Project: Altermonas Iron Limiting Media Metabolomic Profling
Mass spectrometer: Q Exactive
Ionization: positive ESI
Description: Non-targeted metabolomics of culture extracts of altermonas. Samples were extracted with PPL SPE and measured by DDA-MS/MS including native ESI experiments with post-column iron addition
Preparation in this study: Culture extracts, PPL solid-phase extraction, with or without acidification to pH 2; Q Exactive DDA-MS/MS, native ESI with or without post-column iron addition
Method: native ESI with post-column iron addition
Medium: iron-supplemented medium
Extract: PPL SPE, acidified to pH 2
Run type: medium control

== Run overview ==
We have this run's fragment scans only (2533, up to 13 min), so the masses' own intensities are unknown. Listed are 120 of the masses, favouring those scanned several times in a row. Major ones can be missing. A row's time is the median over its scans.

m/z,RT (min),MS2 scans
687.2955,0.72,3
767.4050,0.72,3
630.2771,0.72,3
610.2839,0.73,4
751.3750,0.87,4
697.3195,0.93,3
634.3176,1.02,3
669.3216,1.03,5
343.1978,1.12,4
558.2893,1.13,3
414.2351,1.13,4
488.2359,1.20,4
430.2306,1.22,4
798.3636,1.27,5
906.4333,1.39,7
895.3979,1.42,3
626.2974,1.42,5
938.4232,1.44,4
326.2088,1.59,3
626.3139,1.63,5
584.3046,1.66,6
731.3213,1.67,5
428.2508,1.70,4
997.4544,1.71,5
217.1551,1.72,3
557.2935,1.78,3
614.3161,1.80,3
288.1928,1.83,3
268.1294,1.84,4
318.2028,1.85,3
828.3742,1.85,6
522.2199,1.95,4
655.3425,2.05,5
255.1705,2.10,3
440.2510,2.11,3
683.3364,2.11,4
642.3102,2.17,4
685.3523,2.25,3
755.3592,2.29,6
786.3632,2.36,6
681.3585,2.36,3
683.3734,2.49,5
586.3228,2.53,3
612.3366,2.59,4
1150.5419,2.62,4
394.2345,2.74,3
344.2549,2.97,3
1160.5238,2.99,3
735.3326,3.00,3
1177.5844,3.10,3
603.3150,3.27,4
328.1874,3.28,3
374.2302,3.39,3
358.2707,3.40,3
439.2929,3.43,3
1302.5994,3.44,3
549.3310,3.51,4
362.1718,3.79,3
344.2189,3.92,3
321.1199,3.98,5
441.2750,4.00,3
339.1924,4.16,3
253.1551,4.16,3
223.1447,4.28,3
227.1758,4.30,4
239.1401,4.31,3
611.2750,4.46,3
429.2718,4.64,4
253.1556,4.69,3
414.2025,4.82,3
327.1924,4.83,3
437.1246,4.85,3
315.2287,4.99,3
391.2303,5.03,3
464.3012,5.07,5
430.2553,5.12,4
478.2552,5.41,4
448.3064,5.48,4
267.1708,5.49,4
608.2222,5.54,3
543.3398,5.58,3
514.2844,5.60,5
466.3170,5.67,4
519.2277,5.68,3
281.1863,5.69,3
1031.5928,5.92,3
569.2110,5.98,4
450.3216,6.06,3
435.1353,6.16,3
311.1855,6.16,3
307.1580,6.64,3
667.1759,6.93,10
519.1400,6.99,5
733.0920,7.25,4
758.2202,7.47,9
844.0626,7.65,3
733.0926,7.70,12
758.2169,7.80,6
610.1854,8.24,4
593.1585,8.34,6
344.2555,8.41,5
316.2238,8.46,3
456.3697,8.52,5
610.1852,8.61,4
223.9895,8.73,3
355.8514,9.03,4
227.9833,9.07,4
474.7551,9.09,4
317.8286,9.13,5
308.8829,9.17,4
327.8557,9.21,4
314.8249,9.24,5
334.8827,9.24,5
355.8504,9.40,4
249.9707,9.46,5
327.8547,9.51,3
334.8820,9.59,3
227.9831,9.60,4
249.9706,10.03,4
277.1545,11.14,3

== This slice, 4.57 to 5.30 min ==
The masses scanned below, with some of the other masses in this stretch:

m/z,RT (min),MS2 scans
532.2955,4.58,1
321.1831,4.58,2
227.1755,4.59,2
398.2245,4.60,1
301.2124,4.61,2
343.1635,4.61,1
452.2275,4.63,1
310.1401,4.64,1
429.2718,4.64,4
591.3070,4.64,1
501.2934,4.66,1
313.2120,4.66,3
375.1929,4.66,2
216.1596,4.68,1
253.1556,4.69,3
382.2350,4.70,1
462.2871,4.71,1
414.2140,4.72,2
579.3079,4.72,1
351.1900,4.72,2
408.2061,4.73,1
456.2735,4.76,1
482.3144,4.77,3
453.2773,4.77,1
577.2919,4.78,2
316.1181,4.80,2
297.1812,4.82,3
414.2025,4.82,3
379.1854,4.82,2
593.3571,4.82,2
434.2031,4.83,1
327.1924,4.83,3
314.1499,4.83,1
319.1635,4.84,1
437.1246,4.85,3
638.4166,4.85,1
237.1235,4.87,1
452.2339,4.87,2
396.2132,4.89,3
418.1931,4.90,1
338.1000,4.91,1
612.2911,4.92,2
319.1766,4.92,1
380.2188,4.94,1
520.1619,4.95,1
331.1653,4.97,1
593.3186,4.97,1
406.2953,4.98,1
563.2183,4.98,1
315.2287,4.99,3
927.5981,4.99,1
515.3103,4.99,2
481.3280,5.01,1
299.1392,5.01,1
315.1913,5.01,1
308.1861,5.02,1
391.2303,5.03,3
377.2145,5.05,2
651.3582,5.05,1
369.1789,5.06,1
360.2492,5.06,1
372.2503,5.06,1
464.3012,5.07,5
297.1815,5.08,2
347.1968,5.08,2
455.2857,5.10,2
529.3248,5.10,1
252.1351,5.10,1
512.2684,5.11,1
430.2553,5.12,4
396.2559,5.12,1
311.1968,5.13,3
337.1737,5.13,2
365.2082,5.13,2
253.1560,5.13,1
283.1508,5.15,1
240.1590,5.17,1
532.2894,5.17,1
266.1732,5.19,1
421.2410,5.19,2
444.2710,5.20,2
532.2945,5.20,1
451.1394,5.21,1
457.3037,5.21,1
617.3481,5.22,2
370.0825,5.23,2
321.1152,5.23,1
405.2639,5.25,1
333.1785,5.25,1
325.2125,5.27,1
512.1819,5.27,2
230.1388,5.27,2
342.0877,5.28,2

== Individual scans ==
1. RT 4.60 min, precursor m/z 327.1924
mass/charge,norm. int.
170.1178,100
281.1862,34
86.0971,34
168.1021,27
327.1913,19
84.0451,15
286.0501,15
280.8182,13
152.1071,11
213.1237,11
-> C16H27N2O5+; most likely C16H26N2O5 as [M+H]+. No structure assigned.
Annotated peaks: 84.0451 = C4H6NO+ | 86.0971 = C5H12N+ | 152.1071 = C9H14NO+ | 168.1021 = C9H14NO2+ | 170.1178 = C9H16NO2+ | 213.1237 = C10H17N2O3+ | 281.1862 = C15H25N2O3+ (CH2O2 lost) | 327.1913 = C16H27N2O5+ (precursor)

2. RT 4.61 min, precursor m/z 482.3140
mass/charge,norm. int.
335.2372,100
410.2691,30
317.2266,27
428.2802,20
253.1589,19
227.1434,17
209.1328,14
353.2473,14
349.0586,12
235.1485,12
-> Formula candidates: C26H44NO7+ 0.50. If right, neutral C26H43NO7, [M+H]+. Under C26H44NO7+: assigned product ions: 428.2802 C26H38NO4+, 410.2691 C26H36NO3+, 353.2473 C24H33O2+, 335.2372 C24H31O+, 317.2266 C24H29+, 253.1589 C18H21O+, 235.1485 C18H19+, 227.1434 C16H19O+, 209.1328 C16H17+. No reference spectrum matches. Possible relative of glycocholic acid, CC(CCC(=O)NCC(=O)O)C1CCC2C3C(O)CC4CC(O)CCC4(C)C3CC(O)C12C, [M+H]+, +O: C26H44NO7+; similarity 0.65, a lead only.

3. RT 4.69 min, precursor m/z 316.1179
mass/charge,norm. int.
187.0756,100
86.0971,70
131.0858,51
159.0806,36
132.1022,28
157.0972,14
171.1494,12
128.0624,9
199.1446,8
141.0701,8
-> Composition C17H18NO5+; not identified further. Likely class: Carboxylic acids and derivatives.
Annotated peaks: 86.0971 = C5H12N+ | 131.0858 = C10H11+ | 141.0701 = C11H9+ | 159.0806 = C11H11O+ | 187.0756 = C12H11O2+

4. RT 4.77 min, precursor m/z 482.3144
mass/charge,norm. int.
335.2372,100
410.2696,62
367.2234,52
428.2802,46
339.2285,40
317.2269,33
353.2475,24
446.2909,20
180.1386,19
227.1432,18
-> Best ion formula, uncertain: C26H44NO7+. A better scan would help confirm this.
Annotated peaks: 180.1386 = C11H18NO+ | 227.1432 = C16H19O+ | 317.2269 = C24H29+ | 335.2372 = C24H31O+ | 353.2475 = C24H33O2+ | 410.2696 = C26H36NO3+ | 428.2802 = C26H38NO4+ (3 H2O lost) | 446.2909 = C26H40NO5+ (2 H2O lost)

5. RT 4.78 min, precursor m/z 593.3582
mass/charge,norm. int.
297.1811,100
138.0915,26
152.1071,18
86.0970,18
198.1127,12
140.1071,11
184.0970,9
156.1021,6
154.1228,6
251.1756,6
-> Possibly a dimer of the ion at 297.1811. Low-mass fragments fit 156.1021 C8H14NO2+, 154.1228 C9H16NO+, 152.1071 C9H14NO+, 140.1071 C8H14NO+, 138.0915 C8H12NO+, 86.0970 C5H12N+. Often a marker: 86.0970 (leucine or isoleucine immonium); isomers are possible. Formula candidates: C35H49N2O6+ 0.13. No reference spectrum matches.

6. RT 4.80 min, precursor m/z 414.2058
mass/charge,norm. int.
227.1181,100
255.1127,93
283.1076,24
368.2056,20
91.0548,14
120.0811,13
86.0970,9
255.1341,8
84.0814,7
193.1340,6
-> Low-mass fragments fit 120.0811 C8H10N+, 91.0548 C7H7+, 86.0970 C5H12N+, 84.0814 C5H10N+. No formula scored well. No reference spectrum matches.

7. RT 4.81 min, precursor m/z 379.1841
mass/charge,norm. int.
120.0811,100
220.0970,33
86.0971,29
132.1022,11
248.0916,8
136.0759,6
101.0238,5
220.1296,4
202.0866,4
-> Composition C17H28N2NaO6+; not identified further. Another ion of the same compound would help confirm this.
Annotated peaks: 86.0971 = C5H12N+ | 101.0238 = C4H5O3+ | 120.0811 = C8H10N+ | 132.1022 = C6H14NO2+ | 136.0759 = C8H10NO+ | 202.0866 = C12H12NO2+ | 220.0970 = C12H14NO3+

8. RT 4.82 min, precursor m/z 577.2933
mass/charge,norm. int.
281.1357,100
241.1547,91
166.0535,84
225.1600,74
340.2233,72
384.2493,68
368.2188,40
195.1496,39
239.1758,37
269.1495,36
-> No formula scored well. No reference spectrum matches.

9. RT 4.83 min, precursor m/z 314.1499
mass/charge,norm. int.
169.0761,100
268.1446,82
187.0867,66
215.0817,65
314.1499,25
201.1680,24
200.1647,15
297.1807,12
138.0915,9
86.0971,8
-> C17H20N3O3+; most likely C17H19N3O3 as [M+H]+. No structure assigned.
Annotated peaks: 86.0971 = C5H12N+ | 138.0915 = C8H12NO+ | 169.0761 = C11H9N2+ | 187.0867 = C11H11N2O+ | 215.0817 = C12H11N2O2+ (C5H9NO lost) | 268.1446 = C16H18N3O+ (CH2O2 lost) | 314.1499 = C17H20N3O3+ (precursor)

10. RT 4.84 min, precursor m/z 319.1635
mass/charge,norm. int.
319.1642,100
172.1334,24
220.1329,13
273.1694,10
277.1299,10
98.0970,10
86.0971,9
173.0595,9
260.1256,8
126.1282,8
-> Composition C15H24N2NaO4+; not identified further. Another ion of the same compound would help confirm this.
Annotated peaks: 86.0971 = C5H12N+ | 98.0970 = C6H12N+ | 126.1282 = C8H16N+ | 172.1334 = C9H18NO2+ | 173.0595 = C11H9O2+ | 220.1329 = C13H18NO2+ (C2H6NNaO2 lost) | 260.1256 = C13H19NNaO3+ (C2H5NO lost) | 277.1299 = C13H20NNaO4+• | 319.1642 = C15H24N2NaO4+ (precursor)

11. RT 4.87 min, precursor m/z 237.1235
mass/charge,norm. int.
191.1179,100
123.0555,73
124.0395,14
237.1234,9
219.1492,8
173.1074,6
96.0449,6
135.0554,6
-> Composition C12H17N2O3+; not identified further.
Annotated peaks: 96.0449 = C5H6NO+ | 123.0555 = C6H7N2O+ | 124.0395 = C6H6NO2+ | 135.0554 = C7H7N2O+ | 173.1074 = C11H13N2+ (CH2O2 + H2O lost) | 191.1179 = C11H15N2O+ (CH2O2 lost) | 237.1234 = C12H17N2O3+ (precursor)

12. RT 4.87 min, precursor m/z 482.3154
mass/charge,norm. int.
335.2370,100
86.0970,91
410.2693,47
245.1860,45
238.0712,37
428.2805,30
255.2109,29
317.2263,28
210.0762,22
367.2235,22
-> Low-mass fragments fit 86.0970 C5H12N+. Often a marker: 86.0970 (leucine or isoleucine immonium); isomers are possible. No formula scored well. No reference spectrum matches.

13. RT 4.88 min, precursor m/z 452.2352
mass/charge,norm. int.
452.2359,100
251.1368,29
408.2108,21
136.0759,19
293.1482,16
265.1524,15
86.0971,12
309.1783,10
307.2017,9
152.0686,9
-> Best ion formula, uncertain: C20H35N3NaO7+. Another ion of the same compound would help confirm this.
Annotated peaks: 86.0971 = C5H12N+ | 136.0759 = C8H10NO+ | 152.0686 = C6H11NNaO2+ | 251.1368 = C11H20N2NaO3+ | 265.1524 = C12H22N2NaO3+ | 293.1482 = C13H22N2NaO4+ | 307.2017 = C17H27N2O3+ | 309.1783 = C14H26N2NaO4+ | 408.2108 = C18H31N3NaO6+ (C2H4O lost) | 452.2359 = C20H35N3NaO7+ (precursor)

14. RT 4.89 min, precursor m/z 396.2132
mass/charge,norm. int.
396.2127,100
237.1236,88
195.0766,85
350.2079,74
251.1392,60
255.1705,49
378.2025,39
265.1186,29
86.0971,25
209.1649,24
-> Best ion formula, uncertain: C19H30N3O6+. A better scan would help confirm this.
Annotated peaks: 86.0971 = C5H12N+ | 195.0766 = C9H11N2O3+ | 209.1649 = C12H21N2O+ | 237.1236 = C12H17N2O3+ | 251.1392 = C13H19N2O3+ | 255.1705 = C13H23N2O3+ | 265.1186 = C13H17N2O4+ | 350.2079 = C18H28N3O4+ (CH2O2 lost) | 378.2025 = C19H28N3O5+ (H2O lost) | 396.2127 = C19H30N3O6+ (precursor)

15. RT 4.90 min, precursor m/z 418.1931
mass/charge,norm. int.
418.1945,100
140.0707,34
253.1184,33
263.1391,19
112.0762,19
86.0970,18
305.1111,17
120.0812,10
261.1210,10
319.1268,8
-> Low-mass fragments fit 140.0707 C7H10NO2+, 120.0812 C8H10N+, 112.0762 C6H10NO+, 86.0970 C5H12N+. Often a marker: 120.0812 (phenylalanine immonium), 86.0970 (leucine or isoleucine immonium); isomers are possible. No formula scored well. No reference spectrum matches.

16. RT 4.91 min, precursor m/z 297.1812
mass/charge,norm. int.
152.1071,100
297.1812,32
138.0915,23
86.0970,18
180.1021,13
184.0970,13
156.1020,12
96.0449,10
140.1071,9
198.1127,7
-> Composition C15H25N2O4+; not identified further.
Annotated peaks: 86.0970 = C5H12N+ | 96.0449 = C5H6NO+ | 138.0915 = C8H12NO+ | 140.1071 = C8H14NO+ | 152.1071 = C9H14NO+ | 156.1020 = C8H14NO2+ | 180.1021 = C10H14NO2+ | 184.0970 = C9H14NO3+ | 198.1127 = C10H16NO3+ (C5H9NO lost) | 297.1812 = C15H25N2O4+ (precursor)

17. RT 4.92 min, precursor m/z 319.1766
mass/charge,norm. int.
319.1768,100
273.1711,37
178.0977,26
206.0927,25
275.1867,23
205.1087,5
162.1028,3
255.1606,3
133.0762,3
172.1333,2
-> C16H23N4O3+; most likely C16H22N4O3 as [M+H]+. No structure assigned. Likely class: Carboxylic acids and derivatives.
Annotated peaks: 133.0762 = C8H9N2+ | 162.1028 = C9H12N3+ | 172.1333 = C9H18NO2+ | 178.0977 = C9H12N3O+ | 205.1087 = C10H13N4O+ | 206.0927 = C10H12N3O2+ | 255.1606 = C15H19N4+ (CH2O2 + H2O lost) | 273.1711 = C15H21N4O+ (CH2O2 lost) | 275.1867 = C15H23N4O+ (CO2 lost) | 319.1768 = C16H23N4O3+ (precursor)

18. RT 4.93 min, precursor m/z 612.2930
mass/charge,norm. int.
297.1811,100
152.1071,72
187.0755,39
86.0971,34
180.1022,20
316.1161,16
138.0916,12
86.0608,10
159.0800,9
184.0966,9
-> Low-mass fragments fit 152.1071 C9H14NO+, 138.0916 C8H12NO+, 86.0971 C5H12N+, 86.0608 C4H8NO+. Often a marker: 86.0971 (leucine or isoleucine immonium); isomers are possible. No formula scored well. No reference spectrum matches.

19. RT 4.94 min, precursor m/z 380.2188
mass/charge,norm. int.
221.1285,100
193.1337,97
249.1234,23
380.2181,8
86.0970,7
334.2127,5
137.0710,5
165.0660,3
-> Composition C19H30N3O5+; not identified further. Likely class: Carboxylic acids and derivatives.
Annotated peaks: 86.0970 = C5H12N+ | 137.0710 = C7H9N2O+ | 193.1337 = C11H17N2O+ | 221.1285 = C12H17N2O2+ | 249.1234 = C13H17N2O3+ | 334.2127 = C18H28N3O3+ (CH2O2 lost) | 380.2181 = C19H30N3O5+ (precursor)

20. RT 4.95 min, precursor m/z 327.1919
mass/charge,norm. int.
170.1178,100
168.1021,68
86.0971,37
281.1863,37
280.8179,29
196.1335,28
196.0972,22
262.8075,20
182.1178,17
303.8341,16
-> C16H27N2O5+; most likely C16H26N2O5 as [M+H]+. No structure assigned. Likely class: Carboxylic acids and derivatives.
Annotated peaks: 86.0971 = C5H12N+ | 168.1021 = C9H14NO2+ | 170.1178 = C9H16NO2+ | 182.1178 = C10H16NO2+ | 196.0972 = C10H14NO3+ | 196.1335 = C11H18NO2+ | 281.1863 = C15H25N2O3+ (CH2O2 lost)

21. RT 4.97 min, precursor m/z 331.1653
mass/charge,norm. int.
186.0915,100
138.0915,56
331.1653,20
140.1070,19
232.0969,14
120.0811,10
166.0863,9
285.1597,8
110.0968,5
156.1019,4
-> Composition C18H23N2O4+; not identified further. Likely class: Carboxylic acids and derivatives.
Annotated peaks: 110.0968 = C7H12N+ | 120.0811 = C8H10N+ | 138.0915 = C8H12NO+ | 140.1070 = C8H14NO+ | 166.0863 = C9H12NO2+ | 186.0915 = C12H12NO+ | 232.0969 = C13H14NO3+ (C5H9NO lost) | 285.1597 = C17H21N2O2+ (CH2O2 lost) | 331.1653 = C18H23N2O4+ (precursor)

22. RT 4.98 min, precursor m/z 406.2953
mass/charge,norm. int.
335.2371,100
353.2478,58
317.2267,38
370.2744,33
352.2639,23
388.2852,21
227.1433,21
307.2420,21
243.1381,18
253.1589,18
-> C24H40NO4+; most likely C24H39NO4 as [M+H]+. No structure assigned. Likely class: Steroids and steroid derivatives.
Candidates for C24H39NO4 [M+H]+, with the chance of each: CC(CCC(N)=O)C1CCC2C3C(=O)CC4CC(O)CCC4(C)C3CC(O)C12C (in silico), p=0.15 | not listed, p=0.85
Annotated peaks: 307.2420 = C23H31+ | 317.2267 = C24H29+ | 335.2371 = C24H31O+ | 352.2639 = C24H34NO+ (3 H2O lost) | 353.2478 = C24H33O2+ (2 H2O + NH3 lost) | 370.2744 = C24H36NO2+ (2 H2O lost) | 388.2852 = C24H38NO3+ (H2O lost)

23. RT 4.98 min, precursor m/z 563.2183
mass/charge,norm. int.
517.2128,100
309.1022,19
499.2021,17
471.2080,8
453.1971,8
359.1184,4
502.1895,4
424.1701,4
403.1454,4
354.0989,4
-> Formula C32H32F2N2O3S ([M+H]+), rings plus double bonds: 17. No structure assigned.
Annotated peaks: 309.1022 = C21H13N2O+ | 471.2080 = C29H28FN2O3+ (C3H5FS lost) | 499.2021 = C31H29F2N2S+ (CH2O2 + H2O lost) | 517.2128 = C31H31F2N2OS+ (CH2O2 lost)

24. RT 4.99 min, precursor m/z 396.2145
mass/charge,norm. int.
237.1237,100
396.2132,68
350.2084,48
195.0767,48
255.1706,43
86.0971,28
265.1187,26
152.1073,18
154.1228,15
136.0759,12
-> Best ion formula, uncertain: C19H30N3O6+. A better scan would help confirm this.
Annotated peaks: 86.0971 = C5H12N+ | 136.0759 = C8H10NO+ | 152.1073 = C9H14NO+ | 154.1228 = C9H16NO+ | 195.0767 = C9H11N2O3+ | 237.1237 = C12H17N2O3+ | 255.1706 = C13H23N2O3+ | 265.1187 = C13H17N2O4+ | 350.2084 = C18H28N3O4+ (CH2O2 lost) | 396.2132 = C19H30N3O6+ (precursor)

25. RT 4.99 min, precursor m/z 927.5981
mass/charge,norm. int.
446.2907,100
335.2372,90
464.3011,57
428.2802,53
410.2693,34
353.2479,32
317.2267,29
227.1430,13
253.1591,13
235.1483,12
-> Composition C52H83N2O12+; not identified further.
Annotated peaks: 227.1430 = C16H19O+ | 235.1483 = C18H19+ | 253.1591 = C18H21O+ | 317.2267 = C24H29+ | 335.2372 = C24H31O+ | 353.2479 = C24H33O2+ | 410.2693 = C26H36NO3+ | 428.2802 = C26H38NO4+ | 446.2907 = C26H40NO5+ | 464.3011 = C26H42NO6+

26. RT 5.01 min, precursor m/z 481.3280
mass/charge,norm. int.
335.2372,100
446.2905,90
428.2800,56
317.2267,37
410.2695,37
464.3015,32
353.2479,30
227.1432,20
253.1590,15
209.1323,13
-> [M+NH4]+ of C26H41NO6; best candidate, uncertain: 7-oxo-glycodeoxycholate, CC(CCC(=O)NCC(=O)O)C1CCC2C3C(=O)CC4CC(O)CCC4(C)C3CC(O)C12C. Likely class: Steroids and steroid derivatives.
Candidates for C26H41NO6 [M+NH4]+, with the chance of each: 7-oxo-glycodeoxycholate, CC(CCC(=O)NCC(=O)O)C1CCC2C3C(=O)CC4CC(O)CCC4(C)C3CC(O)C12C, p=0.60 | not listed, p=0.40
Annotated peaks: 209.1323 = C16H17+ | 227.1432 = C16H19O+ | 253.1590 = C18H21O+ | 317.2267 = C24H29+ | 335.2372 = C24H31O+ | 353.2479 = C24H33O2+ | 410.2695 = C26H36NO3+ | 428.2800 = C26H38NO4+ (2 H2O + NH3 lost) | 446.2905 = C26H40NO5+ (H2O + NH3 lost) | 464.3015 = C26H42NO6+ (NH3 lost)

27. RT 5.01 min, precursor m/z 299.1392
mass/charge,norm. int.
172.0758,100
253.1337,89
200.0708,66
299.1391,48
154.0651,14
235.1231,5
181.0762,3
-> C17H19N2O3+; most likely C17H18N2O3 as [M+H]+. No structure assigned.
Candidates for C17H18N2O3 [M+H]+, with the chance of each: CC(C)C(NC(=O)c1cccc(-c2ccccc2)n1)C(=O)O (in silico), p=0.13 | not listed, p=0.87
Annotated peaks: 154.0651 = C11H8N+ | 172.0758 = C11H10NO+ | 200.0708 = C12H10NO2+ (C5H9NO lost) | 235.1231 = C16H15N2+ (CH2O2 + H2O lost) | 253.1337 = C16H17N2O+ (CH2O2 lost) | 299.1391 = C17H19N2O3+ (precursor)

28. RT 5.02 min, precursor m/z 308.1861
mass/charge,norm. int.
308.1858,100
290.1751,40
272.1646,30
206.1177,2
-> C17H26NO4+; most likely C17H25NO4 as [M+H]+. No structure assigned.
Annotated peaks: 206.1177 = C12H16NO2+ | 272.1646 = C17H22NO2+ (2 H2O lost) | 290.1751 = C17H24NO3+ (H2O lost) | 308.1858 = C17H26NO4+ (precursor)

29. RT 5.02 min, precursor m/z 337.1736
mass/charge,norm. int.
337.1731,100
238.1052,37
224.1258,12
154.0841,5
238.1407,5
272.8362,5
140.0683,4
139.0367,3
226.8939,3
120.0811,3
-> C15H26N2NaO5+; most likely C15H26N2O5 as [M+Na]+. No structure assigned. Likely class: Carboxylic acids and derivatives.
Annotated peaks: 120.0811 = C8H10N+ | 139.0367 = C5H8NaO3+ | 140.0683 = C5H11NNaO2+ | 154.0841 = C6H13NNaO2+ | 224.1258 = C10H19NNaO3+ | 238.1052 = C10H17NNaO4+ (C5H9NO lost) | 238.1407 = C11H21NNaO3+ (C4H5NO2 lost) | 337.1731 = C15H26N2NaO5+ (precursor)

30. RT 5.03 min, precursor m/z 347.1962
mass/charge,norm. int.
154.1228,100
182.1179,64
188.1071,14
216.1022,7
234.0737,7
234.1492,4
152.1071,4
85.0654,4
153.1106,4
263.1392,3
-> C19H27N2O4+; most likely C19H26N2O4 as [M+H]+. No structure assigned.
Annotated peaks: 152.1071 = C9H14NO+ | 154.1228 = C9H16NO+ | 182.1179 = C10H16NO2+ | 188.1071 = C12H14NO+ | 216.1022 = C13H14NO2+ | 234.1492 = C14H20NO2+

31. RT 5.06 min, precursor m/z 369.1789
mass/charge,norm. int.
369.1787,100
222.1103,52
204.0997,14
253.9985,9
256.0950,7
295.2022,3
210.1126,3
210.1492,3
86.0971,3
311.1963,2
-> Comes out with scan 30, and together they fit one molecule, C19H26N2O4, as [M+H]+ there and [M+Na]+ here. Tentatively CCCC(=O)N1CCCCC1C(=O)NC(Cc1ccccc1)C(=O)O or a related isomer (C19H26N2O4, [M+Na]+). Likely class: Carboxylic acids and derivatives.
Annotated peaks: 86.0971 = C5H12N+ | 204.0997 = C10H15NNaO2+ | 210.1126 = C11H16NO3+ | 210.1492 = C12H20NO2+ | 222.1103 = C10H17NNaO3+ | 256.0950 = C13H15NNaO3+ | 369.1787 = C19H26N2NaO4+ (precursor)

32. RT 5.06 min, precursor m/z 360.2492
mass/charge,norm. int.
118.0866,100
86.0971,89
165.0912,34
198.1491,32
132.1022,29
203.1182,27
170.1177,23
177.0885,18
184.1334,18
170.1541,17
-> Low-mass fragments fit 170.1541 C10H20NO+, 170.1177 C9H16NO2+, 132.1022 C6H14NO2+, 118.0866 C5H12NO2+, 86.0971 C5H12N+. Often a marker: 86.0971 (leucine or isoleucine immonium); isomers are possible. Formula candidates: C17H34N3O5+ 0.24. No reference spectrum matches.

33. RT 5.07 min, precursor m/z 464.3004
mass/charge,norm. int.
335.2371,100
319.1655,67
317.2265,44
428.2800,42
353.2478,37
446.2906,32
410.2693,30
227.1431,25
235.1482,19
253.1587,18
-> Comes out with scan 26, and together they fit one molecule, C26H41NO6, as [M+NH4]+ there and [M+H]+ here. Tentatively 7-oxo-glycodeoxycholate, CC(CCC(=O)NCC(=O)O)C1CCC2C3C(=O)CC4CC(O)CCC4(C)C3CC(O)C12C or a related isomer (C26H41NO6, [M+H]+).
Candidates for C26H41NO6 [M+H]+, with the chance of each: 7-oxo-glycodeoxycholate, CC(CCC(=O)NCC(=O)O)C1CCC2C3C(=O)CC4CC(O)CCC4(C)C3CC(O)C12C, p=0.40 | not listed, p=0.60
Annotated peaks: 227.1431 = C16H19O+ | 235.1482 = C18H19+ | 253.1587 = C18H21O+ | 317.2265 = C24H29+ | 335.2371 = C24H31O+ | 353.2478 = C24H33O2+ | 410.2693 = C26H36NO3+ (3 H2O lost) | 428.2800 = C26H38NO4+ (2 H2O lost) | 446.2906 = C26H40NO5+ (H2O lost)

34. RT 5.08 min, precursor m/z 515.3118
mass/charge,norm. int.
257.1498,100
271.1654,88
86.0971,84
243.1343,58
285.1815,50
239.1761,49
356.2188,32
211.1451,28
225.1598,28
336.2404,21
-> Formula candidates: C29H43N2O6+ 0.58. Under C29H43N2O6+: assigned ions: 285.1815 C14H25N2O4+, 271.1654 C13H23N2O4+, 257.1498 C12H21N2O4+, 243.1343 C11H19N2O4+, 239.1761 C13H23N2O2+, 225.1598 C12H21N2O2+, 211.1451 C11H19N2O2+, 86.0971 C5H12N+. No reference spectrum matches.

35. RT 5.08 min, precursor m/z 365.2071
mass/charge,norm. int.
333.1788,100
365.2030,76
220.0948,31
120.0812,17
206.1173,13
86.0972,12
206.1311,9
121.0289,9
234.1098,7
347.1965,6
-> Low-mass fragments fit 120.0812 C8H10N+, 86.0972 C5H12N+. Often a marker: 120.0812 (phenylalanine immonium); isomers are possible. No formula scored well. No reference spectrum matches.

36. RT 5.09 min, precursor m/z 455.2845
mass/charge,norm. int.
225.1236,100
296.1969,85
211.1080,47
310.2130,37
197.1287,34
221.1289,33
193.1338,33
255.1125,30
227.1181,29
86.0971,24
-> Low-mass fragments fit 86.0971 C5H12N+. Often a marker: 86.0971 (leucine or isoleucine immonium); isomers are possible. No formula scored well. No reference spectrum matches.

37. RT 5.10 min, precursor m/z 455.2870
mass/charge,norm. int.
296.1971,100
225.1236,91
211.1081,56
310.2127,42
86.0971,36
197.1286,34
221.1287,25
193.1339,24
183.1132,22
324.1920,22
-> Composition C22H39N4O6+; not identified further. A better scan would help confirm this.
Annotated peaks: 86.0971 = C5H12N+ | 183.1132 = C9H15N2O2+ | 193.1339 = C11H17N2O+ | 197.1286 = C10H17N2O2+ | 211.1081 = C10H15N2O3+ | 221.1287 = C12H17N2O2+ | 225.1236 = C11H17N2O3+ | 296.1971 = C15H26N3O3+ | 310.2127 = C16H28N3O3+ | 324.1920 = C16H26N3O4+

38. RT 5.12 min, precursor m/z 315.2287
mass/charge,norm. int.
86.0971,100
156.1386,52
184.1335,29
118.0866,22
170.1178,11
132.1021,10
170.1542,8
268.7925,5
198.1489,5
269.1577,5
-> C16H31N2O4+; most likely C16H30N2O4 as [M+H]+. No structure assigned. Likely class: Carboxylic acids and derivatives.
Annotated peaks: 86.0971 = C5H12N+ | 118.0866 = C5H12NO2+ | 132.1021 = C6H14NO2+ | 156.1386 = C9H18NO+ | 170.1178 = C9H16NO2+ | 170.1542 = C10H20NO+ | 184.1335 = C10H18NO2+ | 198.1489 = C11H20NO2+

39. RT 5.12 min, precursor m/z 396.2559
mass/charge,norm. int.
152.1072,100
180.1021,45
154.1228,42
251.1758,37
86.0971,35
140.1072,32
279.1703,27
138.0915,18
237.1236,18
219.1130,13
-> Best ion formula, uncertain: C25H34NO3+.
Annotated peaks: 86.0971 = C5H12N+ | 138.0915 = C8H12NO+ | 140.1072 = C8H14NO+ | 152.1072 = C9H14NO+ | 154.1228 = C9H16NO+ | 180.1021 = C10H14NO2+

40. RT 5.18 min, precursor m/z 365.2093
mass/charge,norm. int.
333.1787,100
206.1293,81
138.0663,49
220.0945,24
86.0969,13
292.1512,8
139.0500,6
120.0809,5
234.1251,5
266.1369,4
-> Low-mass fragments fit 139.0500 C6H7N2O2+, 138.0663 C6H8N3O+, 120.0809 C8H10N+, 86.0969 C5H12N+. No formula scored well. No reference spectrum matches.

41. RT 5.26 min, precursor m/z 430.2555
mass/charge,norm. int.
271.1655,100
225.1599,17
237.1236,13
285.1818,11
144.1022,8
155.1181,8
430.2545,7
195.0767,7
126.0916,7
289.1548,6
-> C20H36N3O7+; most likely C20H35N3O7 as [M+H]+. No structure assigned. Likely class: Carboxylic acids and derivatives.
Annotated peaks: 126.0916 = C7H12NO+ | 144.1022 = C7H14NO2+ | 155.1181 = C8H15N2O+ | 195.0767 = C9H11N2O3+ | 225.1599 = C12H21N2O2+ | 237.1236 = C12H17N2O3+ | 271.1655 = C13H23N2O4+ | 285.1818 = C14H25N2O4+ | 430.2545 = C20H36N3O7+ (precursor)

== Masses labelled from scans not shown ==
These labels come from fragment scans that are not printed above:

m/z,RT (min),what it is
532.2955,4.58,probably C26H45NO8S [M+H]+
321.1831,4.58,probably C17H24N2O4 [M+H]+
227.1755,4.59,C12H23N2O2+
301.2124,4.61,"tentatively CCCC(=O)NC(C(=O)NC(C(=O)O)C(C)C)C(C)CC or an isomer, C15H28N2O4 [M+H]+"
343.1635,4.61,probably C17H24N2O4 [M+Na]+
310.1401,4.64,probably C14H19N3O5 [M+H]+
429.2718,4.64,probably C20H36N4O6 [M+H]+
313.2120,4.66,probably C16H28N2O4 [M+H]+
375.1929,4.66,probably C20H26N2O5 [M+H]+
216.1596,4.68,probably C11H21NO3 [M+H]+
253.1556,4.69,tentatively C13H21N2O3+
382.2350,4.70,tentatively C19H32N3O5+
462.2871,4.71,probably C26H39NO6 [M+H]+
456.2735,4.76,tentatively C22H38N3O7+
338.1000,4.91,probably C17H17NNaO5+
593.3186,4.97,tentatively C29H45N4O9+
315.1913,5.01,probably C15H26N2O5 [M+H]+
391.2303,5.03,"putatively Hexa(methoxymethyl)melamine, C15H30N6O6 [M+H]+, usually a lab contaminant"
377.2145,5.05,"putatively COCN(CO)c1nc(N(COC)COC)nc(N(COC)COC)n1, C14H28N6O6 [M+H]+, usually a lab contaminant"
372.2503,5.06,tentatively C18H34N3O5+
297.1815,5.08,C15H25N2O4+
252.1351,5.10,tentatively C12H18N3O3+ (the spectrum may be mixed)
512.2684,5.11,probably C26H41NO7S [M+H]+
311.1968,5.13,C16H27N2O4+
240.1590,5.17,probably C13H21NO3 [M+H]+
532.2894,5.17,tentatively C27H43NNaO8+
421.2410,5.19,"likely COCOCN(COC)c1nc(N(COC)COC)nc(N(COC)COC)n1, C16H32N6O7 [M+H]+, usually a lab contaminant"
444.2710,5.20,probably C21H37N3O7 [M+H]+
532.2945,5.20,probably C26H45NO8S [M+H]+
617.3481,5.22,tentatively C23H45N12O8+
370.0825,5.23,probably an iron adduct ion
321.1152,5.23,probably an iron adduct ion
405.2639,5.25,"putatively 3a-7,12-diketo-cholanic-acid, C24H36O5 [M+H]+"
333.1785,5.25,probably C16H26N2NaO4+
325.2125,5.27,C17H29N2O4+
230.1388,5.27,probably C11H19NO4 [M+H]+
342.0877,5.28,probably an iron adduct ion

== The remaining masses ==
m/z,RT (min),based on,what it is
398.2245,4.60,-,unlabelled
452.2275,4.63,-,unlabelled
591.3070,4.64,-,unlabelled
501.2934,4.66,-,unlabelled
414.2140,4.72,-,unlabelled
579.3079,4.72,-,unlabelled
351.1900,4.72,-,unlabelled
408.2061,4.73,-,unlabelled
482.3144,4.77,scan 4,tentatively C26H44NO7+
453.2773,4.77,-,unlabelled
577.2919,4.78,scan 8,unlabelled
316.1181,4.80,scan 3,C17H18NO5+
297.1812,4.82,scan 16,C15H25N2O4+
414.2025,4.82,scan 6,unlabelled
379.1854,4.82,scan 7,probably C17H28N2NaO6+
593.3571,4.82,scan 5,unlabelled
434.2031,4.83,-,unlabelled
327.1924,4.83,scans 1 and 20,probably C16H26N2O5 [M+H]+
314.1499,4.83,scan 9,probably C17H19N3O3 [M+H]+
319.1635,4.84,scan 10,probably C15H24N2NaO4+
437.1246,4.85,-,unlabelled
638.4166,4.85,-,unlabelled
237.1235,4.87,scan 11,C12H17N2O3+
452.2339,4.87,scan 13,tentatively C20H35N3NaO7+
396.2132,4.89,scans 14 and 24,tentatively C19H30N3O6+
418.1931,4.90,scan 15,unlabelled
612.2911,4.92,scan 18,unlabelled
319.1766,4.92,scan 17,probably C16H22N4O3 [M+H]+
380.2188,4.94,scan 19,C19H30N3O5+
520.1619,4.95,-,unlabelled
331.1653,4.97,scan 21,C18H23N2O4+
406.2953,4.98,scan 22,probably C24H39NO4 [M+H]+
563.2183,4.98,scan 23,probably C32H32F2N2O3S [M+H]+
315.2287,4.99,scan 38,probably C16H30N2O4 [M+H]+
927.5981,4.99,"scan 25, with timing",probably [2M+H]+ of the molecule that gives 464.3012 (tentatively 7-oxo-glycodeoxycholate or an isomer)
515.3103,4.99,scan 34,unlabelled
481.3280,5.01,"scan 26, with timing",probably [M+NH4]+ of the molecule that gives 464.3012 (tentatively 7-oxo-glycodeoxycholate or an isomer)
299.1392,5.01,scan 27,probably C17H18N2O3 [M+H]+
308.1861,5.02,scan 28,probably C17H25NO4 [M+H]+
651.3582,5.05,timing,probably [2M+Na]+ of the molecule that gives 337.1737 (C15H26N2O5)
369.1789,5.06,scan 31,"tentatively CCCC(=O)N1CCCCC1C(=O)NC(Cc1ccccc1)C(=O)O or an isomer, C19H26N2O4 [M+Na]+"
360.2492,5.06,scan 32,unlabelled
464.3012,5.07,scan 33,"tentatively 7-oxo-glycodeoxycholate or an isomer, C26H41NO6 [M+H]+"
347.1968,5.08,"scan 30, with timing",probably [M+H]+ of the molecule that gives 369.1789 (tentatively CCCC(=O)N1CCCCC1C(=O)NC(Cc1ccccc1)C(=O)O or an isomer)
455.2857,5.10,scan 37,probably C22H39N4O6+
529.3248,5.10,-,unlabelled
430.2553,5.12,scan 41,probably C20H35N3O7 [M+H]+
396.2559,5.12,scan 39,tentatively C25H34NO3+
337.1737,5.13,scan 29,probably C15H26N2O5 [M+Na]+
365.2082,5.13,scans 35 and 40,unlabelled
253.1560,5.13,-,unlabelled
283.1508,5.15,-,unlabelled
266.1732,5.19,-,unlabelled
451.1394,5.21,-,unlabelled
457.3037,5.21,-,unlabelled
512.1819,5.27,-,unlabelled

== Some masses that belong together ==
- At 5.06 min, 2 masses probably come from one molecule, tentatively CCCC(=O)N1CCCCC1C(=O)NC(Cc1ccccc1)C(=O)O or an isomer (C19H26N2O4): 369.1789 [M+Na]+ and 347.1968 [M+H]+.
- At 5.07 min, 3 masses probably come from one molecule, tentatively 7-oxo-glycodeoxycholate or an isomer (C26H41NO6): 464.3012 [M+H]+, 481.3280 [M+NH4]+ and 927.5981 [2M+H]+.
- At 5.13 min, 2 masses probably come from one molecule, C15H26N2O5: 337.1737 [M+Na]+ and 651.3582 [2M+Na]+.